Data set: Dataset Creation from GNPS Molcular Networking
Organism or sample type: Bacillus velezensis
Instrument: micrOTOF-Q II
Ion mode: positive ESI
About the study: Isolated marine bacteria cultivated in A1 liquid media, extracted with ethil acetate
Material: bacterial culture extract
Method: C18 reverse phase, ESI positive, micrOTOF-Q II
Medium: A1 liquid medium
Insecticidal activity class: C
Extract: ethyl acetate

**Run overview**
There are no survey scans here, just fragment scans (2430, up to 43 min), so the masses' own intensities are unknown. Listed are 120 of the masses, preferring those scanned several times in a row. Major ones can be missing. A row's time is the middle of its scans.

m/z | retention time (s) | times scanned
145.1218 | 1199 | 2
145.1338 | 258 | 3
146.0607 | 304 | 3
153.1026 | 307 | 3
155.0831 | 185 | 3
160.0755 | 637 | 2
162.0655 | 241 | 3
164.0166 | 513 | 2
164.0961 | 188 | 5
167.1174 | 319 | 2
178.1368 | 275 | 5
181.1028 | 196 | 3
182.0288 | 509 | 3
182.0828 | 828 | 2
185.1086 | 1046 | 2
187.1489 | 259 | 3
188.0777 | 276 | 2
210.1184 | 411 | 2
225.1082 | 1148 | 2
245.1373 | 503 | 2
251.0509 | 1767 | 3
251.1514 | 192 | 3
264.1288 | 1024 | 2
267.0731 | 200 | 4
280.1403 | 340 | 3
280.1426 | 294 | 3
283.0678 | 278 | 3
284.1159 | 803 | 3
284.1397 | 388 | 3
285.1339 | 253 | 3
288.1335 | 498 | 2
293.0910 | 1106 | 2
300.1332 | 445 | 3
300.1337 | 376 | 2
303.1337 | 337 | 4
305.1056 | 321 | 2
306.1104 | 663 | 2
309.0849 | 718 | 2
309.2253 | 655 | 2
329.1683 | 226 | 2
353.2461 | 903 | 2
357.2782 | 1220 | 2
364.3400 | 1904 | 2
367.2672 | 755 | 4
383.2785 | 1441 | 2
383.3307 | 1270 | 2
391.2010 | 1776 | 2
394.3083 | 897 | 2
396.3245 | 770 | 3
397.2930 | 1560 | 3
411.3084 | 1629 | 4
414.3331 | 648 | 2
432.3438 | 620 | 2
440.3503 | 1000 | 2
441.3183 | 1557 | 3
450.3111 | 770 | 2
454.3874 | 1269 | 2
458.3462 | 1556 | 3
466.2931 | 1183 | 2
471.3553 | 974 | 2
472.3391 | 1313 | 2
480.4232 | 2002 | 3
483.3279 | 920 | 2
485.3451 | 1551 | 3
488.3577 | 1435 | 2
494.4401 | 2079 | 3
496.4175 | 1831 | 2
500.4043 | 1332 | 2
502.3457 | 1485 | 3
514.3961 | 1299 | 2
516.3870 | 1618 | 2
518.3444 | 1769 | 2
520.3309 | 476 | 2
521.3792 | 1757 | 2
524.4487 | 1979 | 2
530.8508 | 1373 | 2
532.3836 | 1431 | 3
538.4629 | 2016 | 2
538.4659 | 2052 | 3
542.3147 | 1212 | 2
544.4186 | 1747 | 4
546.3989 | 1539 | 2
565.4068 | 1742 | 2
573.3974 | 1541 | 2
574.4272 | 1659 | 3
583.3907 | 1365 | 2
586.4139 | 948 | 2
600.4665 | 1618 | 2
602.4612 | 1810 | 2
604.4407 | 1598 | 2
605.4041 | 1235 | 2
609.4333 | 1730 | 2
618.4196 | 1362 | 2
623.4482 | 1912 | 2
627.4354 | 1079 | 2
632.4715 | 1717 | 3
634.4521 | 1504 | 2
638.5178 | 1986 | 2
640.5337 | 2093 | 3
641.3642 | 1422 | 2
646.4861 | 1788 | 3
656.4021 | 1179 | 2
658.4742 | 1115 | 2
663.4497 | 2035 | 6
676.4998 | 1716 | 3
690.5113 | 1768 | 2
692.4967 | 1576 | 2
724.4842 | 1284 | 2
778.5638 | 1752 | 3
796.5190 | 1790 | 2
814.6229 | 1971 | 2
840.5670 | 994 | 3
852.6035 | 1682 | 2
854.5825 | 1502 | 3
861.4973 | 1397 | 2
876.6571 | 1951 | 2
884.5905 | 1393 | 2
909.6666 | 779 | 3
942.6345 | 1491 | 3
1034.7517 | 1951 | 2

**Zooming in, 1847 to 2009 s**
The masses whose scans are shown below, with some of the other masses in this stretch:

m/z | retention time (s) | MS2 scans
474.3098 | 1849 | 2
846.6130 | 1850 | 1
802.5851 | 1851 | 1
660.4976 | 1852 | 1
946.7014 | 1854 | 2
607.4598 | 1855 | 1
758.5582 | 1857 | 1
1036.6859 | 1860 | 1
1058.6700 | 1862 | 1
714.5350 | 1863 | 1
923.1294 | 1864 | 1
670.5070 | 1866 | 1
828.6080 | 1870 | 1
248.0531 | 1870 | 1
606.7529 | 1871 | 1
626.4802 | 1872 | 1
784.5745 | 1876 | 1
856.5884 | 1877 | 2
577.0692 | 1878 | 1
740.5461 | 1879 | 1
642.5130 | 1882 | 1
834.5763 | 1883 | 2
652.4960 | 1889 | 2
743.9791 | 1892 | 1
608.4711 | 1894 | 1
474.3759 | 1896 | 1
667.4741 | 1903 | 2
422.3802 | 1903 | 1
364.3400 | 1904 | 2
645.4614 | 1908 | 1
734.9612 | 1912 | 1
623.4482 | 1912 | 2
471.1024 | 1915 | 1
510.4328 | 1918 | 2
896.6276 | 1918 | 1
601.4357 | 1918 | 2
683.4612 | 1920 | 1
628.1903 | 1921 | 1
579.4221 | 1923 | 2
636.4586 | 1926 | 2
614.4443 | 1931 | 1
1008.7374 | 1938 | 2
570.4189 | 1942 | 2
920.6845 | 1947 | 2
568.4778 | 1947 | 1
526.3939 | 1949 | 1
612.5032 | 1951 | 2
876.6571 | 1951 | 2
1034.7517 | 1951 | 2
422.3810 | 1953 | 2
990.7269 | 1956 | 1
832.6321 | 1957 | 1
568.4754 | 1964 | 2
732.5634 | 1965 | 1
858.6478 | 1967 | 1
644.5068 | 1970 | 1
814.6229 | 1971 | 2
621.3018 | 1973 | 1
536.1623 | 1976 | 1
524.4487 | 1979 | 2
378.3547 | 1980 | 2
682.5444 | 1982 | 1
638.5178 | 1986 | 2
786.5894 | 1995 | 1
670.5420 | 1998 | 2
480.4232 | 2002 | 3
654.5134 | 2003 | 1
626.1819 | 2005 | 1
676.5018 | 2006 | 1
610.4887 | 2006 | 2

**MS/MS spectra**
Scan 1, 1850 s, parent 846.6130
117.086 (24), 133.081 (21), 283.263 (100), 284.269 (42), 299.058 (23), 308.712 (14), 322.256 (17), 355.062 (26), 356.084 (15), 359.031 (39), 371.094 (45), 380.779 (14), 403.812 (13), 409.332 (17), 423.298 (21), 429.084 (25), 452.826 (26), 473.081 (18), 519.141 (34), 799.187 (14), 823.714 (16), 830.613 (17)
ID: Ion formula probably C42H88NO15+. A better scan would help confirm this.

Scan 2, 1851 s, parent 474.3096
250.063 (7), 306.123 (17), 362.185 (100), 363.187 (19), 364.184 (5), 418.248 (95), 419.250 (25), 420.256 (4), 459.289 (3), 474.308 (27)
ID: Ion formula probably C28H45NO3P+.
Fragment ions: m/z 474.308 precursor | m/z 418.248 C24H37NO3P+ (C4H8 lost) | m/z 362.185 C20H29NO3P+ (C8H16 lost) | m/z 306.123 C16H21NO3P+ (C12H24 lost)
Chance of each structure for C28H44NO3P [M+H]+: CC(C)(C)c1ccc(OP(N)(=O)Oc2ccc(C(C)(C)C)cc2C(C)(C)C)c(C(C)(C)C)c1 (in silico), p=13% | something else, p=87%

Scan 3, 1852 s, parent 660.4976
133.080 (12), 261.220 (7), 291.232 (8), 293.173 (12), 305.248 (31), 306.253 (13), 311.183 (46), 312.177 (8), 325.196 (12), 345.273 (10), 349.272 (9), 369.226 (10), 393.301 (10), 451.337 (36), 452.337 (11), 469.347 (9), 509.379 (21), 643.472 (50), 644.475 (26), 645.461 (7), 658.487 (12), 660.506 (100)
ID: Ion formula probably C36H70NO9+.
Fragment ions: m/z 660.506 precursor | m/z 644.475 C35H66NO9+ (CH4 lost) | m/z 643.472 C36H67O9+ (NH3 lost) | m/z 469.347 C27H49O6+ (C9H21NO3 lost) | m/z 349.272 C22H37O3+ | m/z 345.273 C23H37O2+ | m/z 312.177 C16H26NO5+ | m/z 311.183 C17H27O5+ | m/z 305.248 C20H33O2+ | m/z 293.173 C17H25O4+ | m/z 291.232 C19H31O2+ | m/z 261.220 C18H29O+

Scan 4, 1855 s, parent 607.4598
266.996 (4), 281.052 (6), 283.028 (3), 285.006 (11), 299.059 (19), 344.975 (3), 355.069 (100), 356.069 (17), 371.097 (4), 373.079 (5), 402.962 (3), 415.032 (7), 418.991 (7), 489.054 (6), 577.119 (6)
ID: Reads as siloxane background ion.

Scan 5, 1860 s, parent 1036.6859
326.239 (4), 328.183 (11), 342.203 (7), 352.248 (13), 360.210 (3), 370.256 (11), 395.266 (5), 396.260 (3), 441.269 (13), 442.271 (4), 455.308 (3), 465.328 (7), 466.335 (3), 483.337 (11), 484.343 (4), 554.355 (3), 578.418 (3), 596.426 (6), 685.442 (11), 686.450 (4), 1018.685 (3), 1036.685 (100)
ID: Tentatively Pumilacidin B, CC(C)CCCCCCCCCC1CC(=O)NC(CCC(=O)O)C(=O)NC(CC(C)C)C(=O)NC(CC(C)C)C(=O)NC(CC(C)C)C(=O)NC(CC(=O)O)C(=O)NC(CC(C)C)C(=O)NC(C(C)C)C(=O)O1 or a related isomer (C53H93N7O13, [M+H]+).
Fragment ions: m/z 1036.685 precursor | m/z 1018.685 C53H92N7O12+ (H2O lost)

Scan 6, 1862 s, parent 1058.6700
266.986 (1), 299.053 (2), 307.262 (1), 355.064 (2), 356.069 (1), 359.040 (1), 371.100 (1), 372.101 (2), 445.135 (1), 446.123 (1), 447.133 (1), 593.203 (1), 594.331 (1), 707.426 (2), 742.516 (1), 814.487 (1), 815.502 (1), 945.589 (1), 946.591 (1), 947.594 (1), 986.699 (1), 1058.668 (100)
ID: Comes out with scan 5, and together they fit one molecule, C53H93N7O13, as [M+H]+ there and [M+Na]+ here. That would make the ion C53H93N7NaO13+.
Chance of each structure for C53H93N7O13 [M+Na]+: Surfactin C, CC(C)CCCCCCCCCC1CC(O)=NC(CCC(=O)O)C(O)=NC(CC(C)C)C(O)=NC(CC(C)C)C(O)=NC(C(C)C)C(O)=NC(CC(=O)O)C(O)=NC(CC(C)C)C(O)=NC(CC(C)C)C(=O)O1, p=26% | something else, p=74%

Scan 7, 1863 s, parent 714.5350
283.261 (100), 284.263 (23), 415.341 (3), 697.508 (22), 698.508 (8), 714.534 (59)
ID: Tentatively CCCCCCCCCCCCCCCC(=O)OCCOCCOCCOCCOCCOCCOCCOCCOCCOCCO or a related isomer (C36H72O12, [M+NH4]+).
Fragment ions: m/z 714.534 precursor | m/z 697.508 C36H73O12+ (NH3 lost) | m/z 283.261 C18H35O2+

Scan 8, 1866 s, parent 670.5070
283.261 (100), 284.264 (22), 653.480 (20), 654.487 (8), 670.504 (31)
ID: Tentatively CCCCCCCCCCCCCCCC(=O)OCCOCCOCCOCCOCCOCCOCCOCCOCCO or a related isomer (C34H68O11, [M+NH4]+). Likely class: Fatty Acyls.
Fragment ions: m/z 670.504 precursor | m/z 653.480 C34H69O11+ (NH3 lost) | m/z 283.261 C18H35O2+

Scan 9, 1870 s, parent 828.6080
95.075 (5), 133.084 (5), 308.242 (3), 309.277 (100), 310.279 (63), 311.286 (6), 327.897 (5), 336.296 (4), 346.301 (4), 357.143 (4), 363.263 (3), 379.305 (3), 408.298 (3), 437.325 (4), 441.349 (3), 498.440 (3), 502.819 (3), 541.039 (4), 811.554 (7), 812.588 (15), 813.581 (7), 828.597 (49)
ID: Tentatively CCCCCCCCC=CCCCCCCCC(=O)OCCOCCOCCOCCOCCOCCOCCOCCOCCOCCOCCOCCO or a related isomer (C42H82O14, [M+NH4]+). A better scan would help confirm this.
Fragment ions: m/z 828.597 precursor | m/z 437.325 C26H45O5+ | m/z 309.277 C20H37O2+ | m/z 133.084 C6H13O3+

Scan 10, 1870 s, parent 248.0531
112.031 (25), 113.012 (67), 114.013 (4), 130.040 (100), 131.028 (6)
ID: [M+H]+ of C8H10FN3O3S; best candidate, uncertain: Emtricitabine, Nc1nc(=O)n(C2CSC(CO)O2)cc1F. Likely class: Nucleoside and nucleotide analogues.
Fragment ions: m/z 131.028 C4H7N2OS+ (C4H4FNO2 lost) | m/z 113.012 C4H2FN2O+ (C4H9NO2S lost)
Chance of each structure for C8H10FN3O3S [M+H]+: Emtricitabine, Nc1nc(=O)n(C2CSC(CO)O2)cc1F, p=64% | O=c1ncc(F)c(NC2CSC(CO)O2)[nH]1, p=6% | something else, p=30%

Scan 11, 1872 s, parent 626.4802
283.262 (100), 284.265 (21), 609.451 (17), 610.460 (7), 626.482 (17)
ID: Likely CCCCCCCCCCCCCCCC(=O)OCCOCCOCCOCCOCCOCCOCCOCCO or a close isomer (C32H64O10, [M+NH4]+).
Fragment ions: m/z 626.482 precursor | m/z 609.451 C32H65O10+ (NH3 lost) | m/z 283.262 C18H35O2+

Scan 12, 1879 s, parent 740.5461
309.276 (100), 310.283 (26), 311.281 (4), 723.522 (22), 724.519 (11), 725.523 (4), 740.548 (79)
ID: Ion C38H78NO12+, likely [M+NH4]+ of C38H74O12; structure open.
Fragment ions: m/z 740.548 precursor | m/z 724.519 C37H74NO12+ (CH4 lost) | m/z 723.522 C38H75O12+ (NH3 lost) | m/z 309.276 C20H37O2+
Chance of each structure for C38H74O12 [M+NH4]+: CCCCCCCCC=CCCCCCCCC(=O)OCCOCCOCCOCCOCCOCCOCCOCCOCCOCCO (in silico), p=19% | something else, p=81%

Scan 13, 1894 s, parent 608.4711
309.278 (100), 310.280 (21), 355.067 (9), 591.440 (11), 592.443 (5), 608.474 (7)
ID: Ion C32H66NO9+, likely [M+NH4]+ of C32H62O9; structure open.
Fragment ions: m/z 608.474 precursor | m/z 591.440 C32H63O9+ (NH3 lost) | m/z 309.278 C20H37O2+
Chance of each structure for C32H62O9 [M+NH4]+: CCCCCCCCC=CCCCCCCCC(=O)OCCOCCOCCOCCOCCOCCOCCO (in silico), p=17% | something else, p=83%

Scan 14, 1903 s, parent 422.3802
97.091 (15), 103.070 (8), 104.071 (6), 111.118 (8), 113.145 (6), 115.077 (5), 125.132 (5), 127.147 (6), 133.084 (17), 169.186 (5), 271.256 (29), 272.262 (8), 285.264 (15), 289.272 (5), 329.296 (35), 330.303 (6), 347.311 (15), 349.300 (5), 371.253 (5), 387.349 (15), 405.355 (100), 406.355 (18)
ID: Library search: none. No confident formula. Neutral losses: NH3 to 405.355. By mass alone: 127.147 C9H19+, 125.132 C9H17+, 111.118 C8H15+, 104.071 C4H10NO2+.

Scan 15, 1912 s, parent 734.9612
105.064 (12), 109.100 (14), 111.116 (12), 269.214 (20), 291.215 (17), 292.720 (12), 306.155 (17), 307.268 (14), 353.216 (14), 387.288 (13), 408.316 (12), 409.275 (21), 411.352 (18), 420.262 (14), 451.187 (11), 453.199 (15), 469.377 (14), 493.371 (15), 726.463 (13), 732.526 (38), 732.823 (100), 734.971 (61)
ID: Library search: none. No confident formula. By mass alone: 111.116 C8H15+.

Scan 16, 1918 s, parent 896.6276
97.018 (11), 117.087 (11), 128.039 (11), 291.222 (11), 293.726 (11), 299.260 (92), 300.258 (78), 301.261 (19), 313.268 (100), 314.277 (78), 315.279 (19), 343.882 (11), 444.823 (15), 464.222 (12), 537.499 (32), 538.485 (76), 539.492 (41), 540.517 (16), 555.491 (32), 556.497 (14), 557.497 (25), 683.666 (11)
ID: Formula only (level 4): ion C46H90NO15+; adduct uncertain.
Fragment ions: m/z 555.491 C34H67O5+ | m/z 538.485 C33H64NO4+

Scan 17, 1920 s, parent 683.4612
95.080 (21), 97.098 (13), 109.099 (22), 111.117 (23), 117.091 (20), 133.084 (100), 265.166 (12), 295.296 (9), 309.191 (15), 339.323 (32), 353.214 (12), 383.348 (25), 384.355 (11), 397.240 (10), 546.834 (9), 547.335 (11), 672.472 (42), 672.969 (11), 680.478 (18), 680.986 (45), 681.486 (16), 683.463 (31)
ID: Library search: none. No confident formula. By mass alone: 111.117 C8H15+.

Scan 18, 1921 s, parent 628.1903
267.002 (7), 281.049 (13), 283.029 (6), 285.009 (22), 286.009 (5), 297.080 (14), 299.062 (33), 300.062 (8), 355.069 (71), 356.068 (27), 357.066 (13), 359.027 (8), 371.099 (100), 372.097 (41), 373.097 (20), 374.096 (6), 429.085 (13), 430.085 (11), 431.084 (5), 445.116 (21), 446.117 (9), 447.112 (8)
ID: Level 4: C27H34NO16+.
Fragment ions: m/z 447.112 C18H23O13+ (C9H11NO3 lost) | m/z 430.085 C13H20NO15+ (C14H14O lost) | m/z 429.085 C14H21O15+ (C13H13NO lost) | m/z 373.097 C12H21O13+ | m/z 357.066 C11H17O13+ | m/z 356.068 C7H18NO15+ | m/z 297.080 C10H17O10+ | m/z 285.009 C7H9O12+ | m/z 283.029 C8H11O11+ | m/z 281.049 C9H13O10+

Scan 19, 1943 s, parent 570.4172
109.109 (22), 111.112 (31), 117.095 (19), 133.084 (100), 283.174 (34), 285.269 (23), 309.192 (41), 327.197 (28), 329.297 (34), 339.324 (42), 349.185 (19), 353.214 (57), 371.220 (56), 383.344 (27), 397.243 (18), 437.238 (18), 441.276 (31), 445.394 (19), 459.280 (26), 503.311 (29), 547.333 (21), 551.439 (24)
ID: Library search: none. No confident formula.

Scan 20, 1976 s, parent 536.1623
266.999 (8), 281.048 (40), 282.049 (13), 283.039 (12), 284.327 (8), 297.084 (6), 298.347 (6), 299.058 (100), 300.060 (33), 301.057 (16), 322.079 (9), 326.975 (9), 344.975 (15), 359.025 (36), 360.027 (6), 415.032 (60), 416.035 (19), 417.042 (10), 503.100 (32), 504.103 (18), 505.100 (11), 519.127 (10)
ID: Reads as siloxane background ion. A better scan would help confirm this.

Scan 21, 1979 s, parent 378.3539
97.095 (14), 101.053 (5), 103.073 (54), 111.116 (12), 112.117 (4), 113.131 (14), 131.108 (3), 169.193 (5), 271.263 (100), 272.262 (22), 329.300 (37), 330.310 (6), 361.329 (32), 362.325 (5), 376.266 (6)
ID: Ion C21H48NO4+, likely [M+NH4]+ of C21H44O4; structure open. Likely class: Organooxygen compounds.
Fragment ions: m/z 362.325 C20H44NO4+ (CH4 lost) | m/z 361.329 C21H45O4+ (NH3 lost) | m/z 329.300 C20H41O3+ | m/z 169.193 C12H25+ | m/z 113.131 C8H17+ | m/z 111.116 C8H15+ | m/z 103.073 C5H11O2+

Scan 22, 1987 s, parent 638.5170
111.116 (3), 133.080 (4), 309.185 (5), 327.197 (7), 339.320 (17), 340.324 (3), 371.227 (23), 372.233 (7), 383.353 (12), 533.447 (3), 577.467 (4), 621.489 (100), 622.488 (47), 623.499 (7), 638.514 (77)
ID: The ion is C34H72NO9+.
Fragment ions: m/z 638.514 precursor | m/z 622.488 C33H68NO9+ (CH4 lost) | m/z 621.489 C34H69O9+ (NH3 lost) | m/z 577.467 C32H65O8+ (C2H7NO lost) | m/z 371.227 C16H35O9+ | m/z 339.320 C22H43O2+

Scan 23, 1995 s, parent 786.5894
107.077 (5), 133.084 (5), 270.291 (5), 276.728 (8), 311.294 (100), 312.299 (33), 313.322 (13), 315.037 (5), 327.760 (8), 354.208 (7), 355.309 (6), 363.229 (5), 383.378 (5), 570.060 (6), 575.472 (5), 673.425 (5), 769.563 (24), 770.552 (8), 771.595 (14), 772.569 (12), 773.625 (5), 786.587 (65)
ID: Ion formula probably C40H84NO13+. A better scan would help confirm this.
Fragment ions: m/z 786.587 precursor | m/z 772.569 C39H82NO13+ (CH2 lost) | m/z 770.552 C39H80NO13+ (CH4 lost) | m/z 769.563 C40H81O13+ (NH3 lost) | m/z 363.229 C25H31O2+ | m/z 311.294 C20H39O2+ | m/z 133.084 C6H13O3+
Chance of each structure for C40H80O13 [M+NH4]+: CCCCCCCCCCCCCCCCCC(=O)OCCOCCOCCOCCOCCOCCOCCOCCOCCOCCOCCO, p=25% | something else, p=75%

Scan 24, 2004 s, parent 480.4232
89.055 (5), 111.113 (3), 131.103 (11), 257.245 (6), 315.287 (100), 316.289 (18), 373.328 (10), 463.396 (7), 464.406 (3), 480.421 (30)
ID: Ion formula probably C26H58NO6+. Some main peaks are unassigned, so the spectrum may be mixed.

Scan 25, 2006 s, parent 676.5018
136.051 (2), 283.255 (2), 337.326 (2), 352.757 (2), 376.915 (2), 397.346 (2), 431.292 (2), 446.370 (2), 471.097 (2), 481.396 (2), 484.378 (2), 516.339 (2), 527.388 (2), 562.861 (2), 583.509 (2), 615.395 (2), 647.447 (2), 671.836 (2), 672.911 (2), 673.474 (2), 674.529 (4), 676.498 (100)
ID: Ion formula probably C34H71NNaO10+. This ion alone may not settle the call.

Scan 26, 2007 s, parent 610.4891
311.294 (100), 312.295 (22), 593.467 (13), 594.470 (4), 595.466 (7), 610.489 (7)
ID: Tentatively CCCCCCCCCCCCCCCCCC(=O)OCCOCCOCCOCCOCCOCCOCCO or a related isomer (C32H64O9, [M+NH4]+).
Fragment ions: m/z 610.489 precursor | m/z 311.294 C20H39O2+

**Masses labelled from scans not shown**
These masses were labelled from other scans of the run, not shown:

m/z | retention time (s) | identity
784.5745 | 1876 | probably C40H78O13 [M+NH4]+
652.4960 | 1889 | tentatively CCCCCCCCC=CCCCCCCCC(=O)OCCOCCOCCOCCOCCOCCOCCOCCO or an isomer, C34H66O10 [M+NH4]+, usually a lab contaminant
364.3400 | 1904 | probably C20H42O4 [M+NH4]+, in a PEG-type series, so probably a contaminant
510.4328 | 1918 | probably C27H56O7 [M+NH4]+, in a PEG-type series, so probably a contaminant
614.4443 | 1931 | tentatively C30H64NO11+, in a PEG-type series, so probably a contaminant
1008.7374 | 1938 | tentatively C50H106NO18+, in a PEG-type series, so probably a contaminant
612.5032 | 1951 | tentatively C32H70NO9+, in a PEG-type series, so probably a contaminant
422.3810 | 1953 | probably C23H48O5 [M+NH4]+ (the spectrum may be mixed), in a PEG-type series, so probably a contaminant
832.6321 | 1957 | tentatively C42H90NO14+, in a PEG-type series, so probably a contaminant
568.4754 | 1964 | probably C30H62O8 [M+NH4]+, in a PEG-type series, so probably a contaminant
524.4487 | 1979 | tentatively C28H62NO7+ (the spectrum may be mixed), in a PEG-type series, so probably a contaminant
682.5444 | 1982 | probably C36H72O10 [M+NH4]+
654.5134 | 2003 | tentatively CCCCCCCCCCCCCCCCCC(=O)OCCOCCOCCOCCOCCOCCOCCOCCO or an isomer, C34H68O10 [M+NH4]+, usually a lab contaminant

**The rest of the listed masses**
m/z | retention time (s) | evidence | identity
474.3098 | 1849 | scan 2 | tentatively C28H45NO3P+
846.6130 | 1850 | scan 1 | tentatively C42H88NO15+
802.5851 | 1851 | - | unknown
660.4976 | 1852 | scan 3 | tentatively C36H70NO9+
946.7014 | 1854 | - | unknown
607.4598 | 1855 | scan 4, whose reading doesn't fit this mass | unknown
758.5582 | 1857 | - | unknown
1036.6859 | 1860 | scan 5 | tentatively Pumilacidin B or an isomer, C53H93N7O13 [M+H]+
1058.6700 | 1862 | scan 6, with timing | probably [M+Na]+ of the molecule that gives 1036.6859 (tentatively Pumilacidin B or an isomer)
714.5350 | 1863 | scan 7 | tentatively CCCCCCCCCCCCCCCC(=O)OCCOCCOCCOCCOCCOCCOCCOCCOCCOCCO or an isomer, C36H72O12 [M+NH4]+, usually a lab contaminant
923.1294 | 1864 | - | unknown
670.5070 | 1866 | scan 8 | tentatively CCCCCCCCCCCCCCCC(=O)OCCOCCOCCOCCOCCOCCOCCOCCOCCO or an isomer, C34H68O11 [M+NH4]+, usually a lab contaminant
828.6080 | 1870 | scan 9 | tentatively CCCCCCCCC=CCCCCCCCC(=O)OCCOCCOCCOCCOCCOCCOCCOCCOCCOCCOCCOCCO or an isomer, C42H82O14 [M+NH4]+, usually a lab contaminant
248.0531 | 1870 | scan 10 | tentatively Emtricitabine, C8H10FN3O3S [M+H]+
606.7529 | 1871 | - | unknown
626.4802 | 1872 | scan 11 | likely CCCCCCCCCCCCCCCC(=O)OCCOCCOCCOCCOCCOCCOCCOCCO or an isomer, C32H64O10 [M+NH4]+, usually a lab contaminant
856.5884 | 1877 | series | likely a PEG-type polymer or detergent, in a series 44.026 Da apart in neutral mass
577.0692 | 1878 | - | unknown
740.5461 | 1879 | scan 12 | probably C38H74O12 [M+NH4]+
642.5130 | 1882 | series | likely a PEG-type polymer or detergent, in a series 44.026 Da apart in neutral mass
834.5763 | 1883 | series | likely a PEG-type polymer or detergent, in a series 44.026 Da apart in neutral mass
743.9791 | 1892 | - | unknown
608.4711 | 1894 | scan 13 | probably C32H62O9 [M+NH4]+
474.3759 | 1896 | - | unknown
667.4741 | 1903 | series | likely a PEG-type polymer or detergent, in a series 44.026 Da apart in neutral mass
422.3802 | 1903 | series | likely a PEG-type polymer or detergent, in a series 44.026 Da apart in neutral mass
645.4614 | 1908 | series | likely a PEG-type polymer or detergent, in a series 44.026 Da apart in neutral mass
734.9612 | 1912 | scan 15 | unknown
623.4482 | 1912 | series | likely a PEG-type polymer or detergent, in a series 44.026 Da apart in neutral mass
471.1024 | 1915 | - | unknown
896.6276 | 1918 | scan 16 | C46H90NO15+
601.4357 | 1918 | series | likely a PEG-type polymer or detergent, in a series 44.026 Da apart in neutral mass
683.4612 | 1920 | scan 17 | unknown
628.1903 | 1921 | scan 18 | C27H34NO16+
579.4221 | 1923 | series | likely a PEG-type polymer or detergent, in a series 44.026 Da apart in neutral mass
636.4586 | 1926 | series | likely a PEG-type polymer or detergent, in a series 44.026 Da apart in neutral mass
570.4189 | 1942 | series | likely a PEG-type polymer or detergent, in a series 44.026 Da apart in neutral mass
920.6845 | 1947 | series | likely a PEG-type polymer or detergent, in a series 44.026 Da apart in neutral mass
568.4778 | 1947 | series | likely a PEG-type polymer or detergent, in a series 44.026 Da apart in neutral mass
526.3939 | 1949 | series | likely a PEG-type polymer or detergent, in a series 44.026 Da apart in neutral mass
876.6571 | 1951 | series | likely a PEG-type polymer or detergent, in a series 44.026 Da apart in neutral mass
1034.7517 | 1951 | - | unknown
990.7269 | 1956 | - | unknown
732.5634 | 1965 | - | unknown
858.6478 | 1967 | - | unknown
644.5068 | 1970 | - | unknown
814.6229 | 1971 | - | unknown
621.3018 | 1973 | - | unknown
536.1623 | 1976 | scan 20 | probably a siloxane background ion
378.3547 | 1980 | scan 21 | probably C21H44O4 [M+NH4]+, in a PEG-type series, so probably a contaminant
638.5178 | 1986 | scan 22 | C34H72NO9+
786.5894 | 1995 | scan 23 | tentatively C40H84NO13+
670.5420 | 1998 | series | likely a PEG-type polymer or detergent, in a series 44.026 Da apart in neutral mass
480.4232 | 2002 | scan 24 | tentatively C26H58NO6+ (the spectrum may be mixed), in a PEG-type series, so probably a contaminant
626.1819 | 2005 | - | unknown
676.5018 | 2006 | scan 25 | tentatively C34H71NNaO10+
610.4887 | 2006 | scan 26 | tentatively CCCCCCCCCCCCCCCCCC(=O)OCCOCCOCCOCCOCCOCCOCCO or an isomer, C32H64O9 [M+NH4]+, usually a lab contaminant

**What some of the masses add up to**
- At 1860 s, 2 masses probably come from one molecule, tentatively Pumilacidin B or an isomer (C53H93N7O13): 1036.6859 [M+H]+ and 1058.6700 [M+Na]+.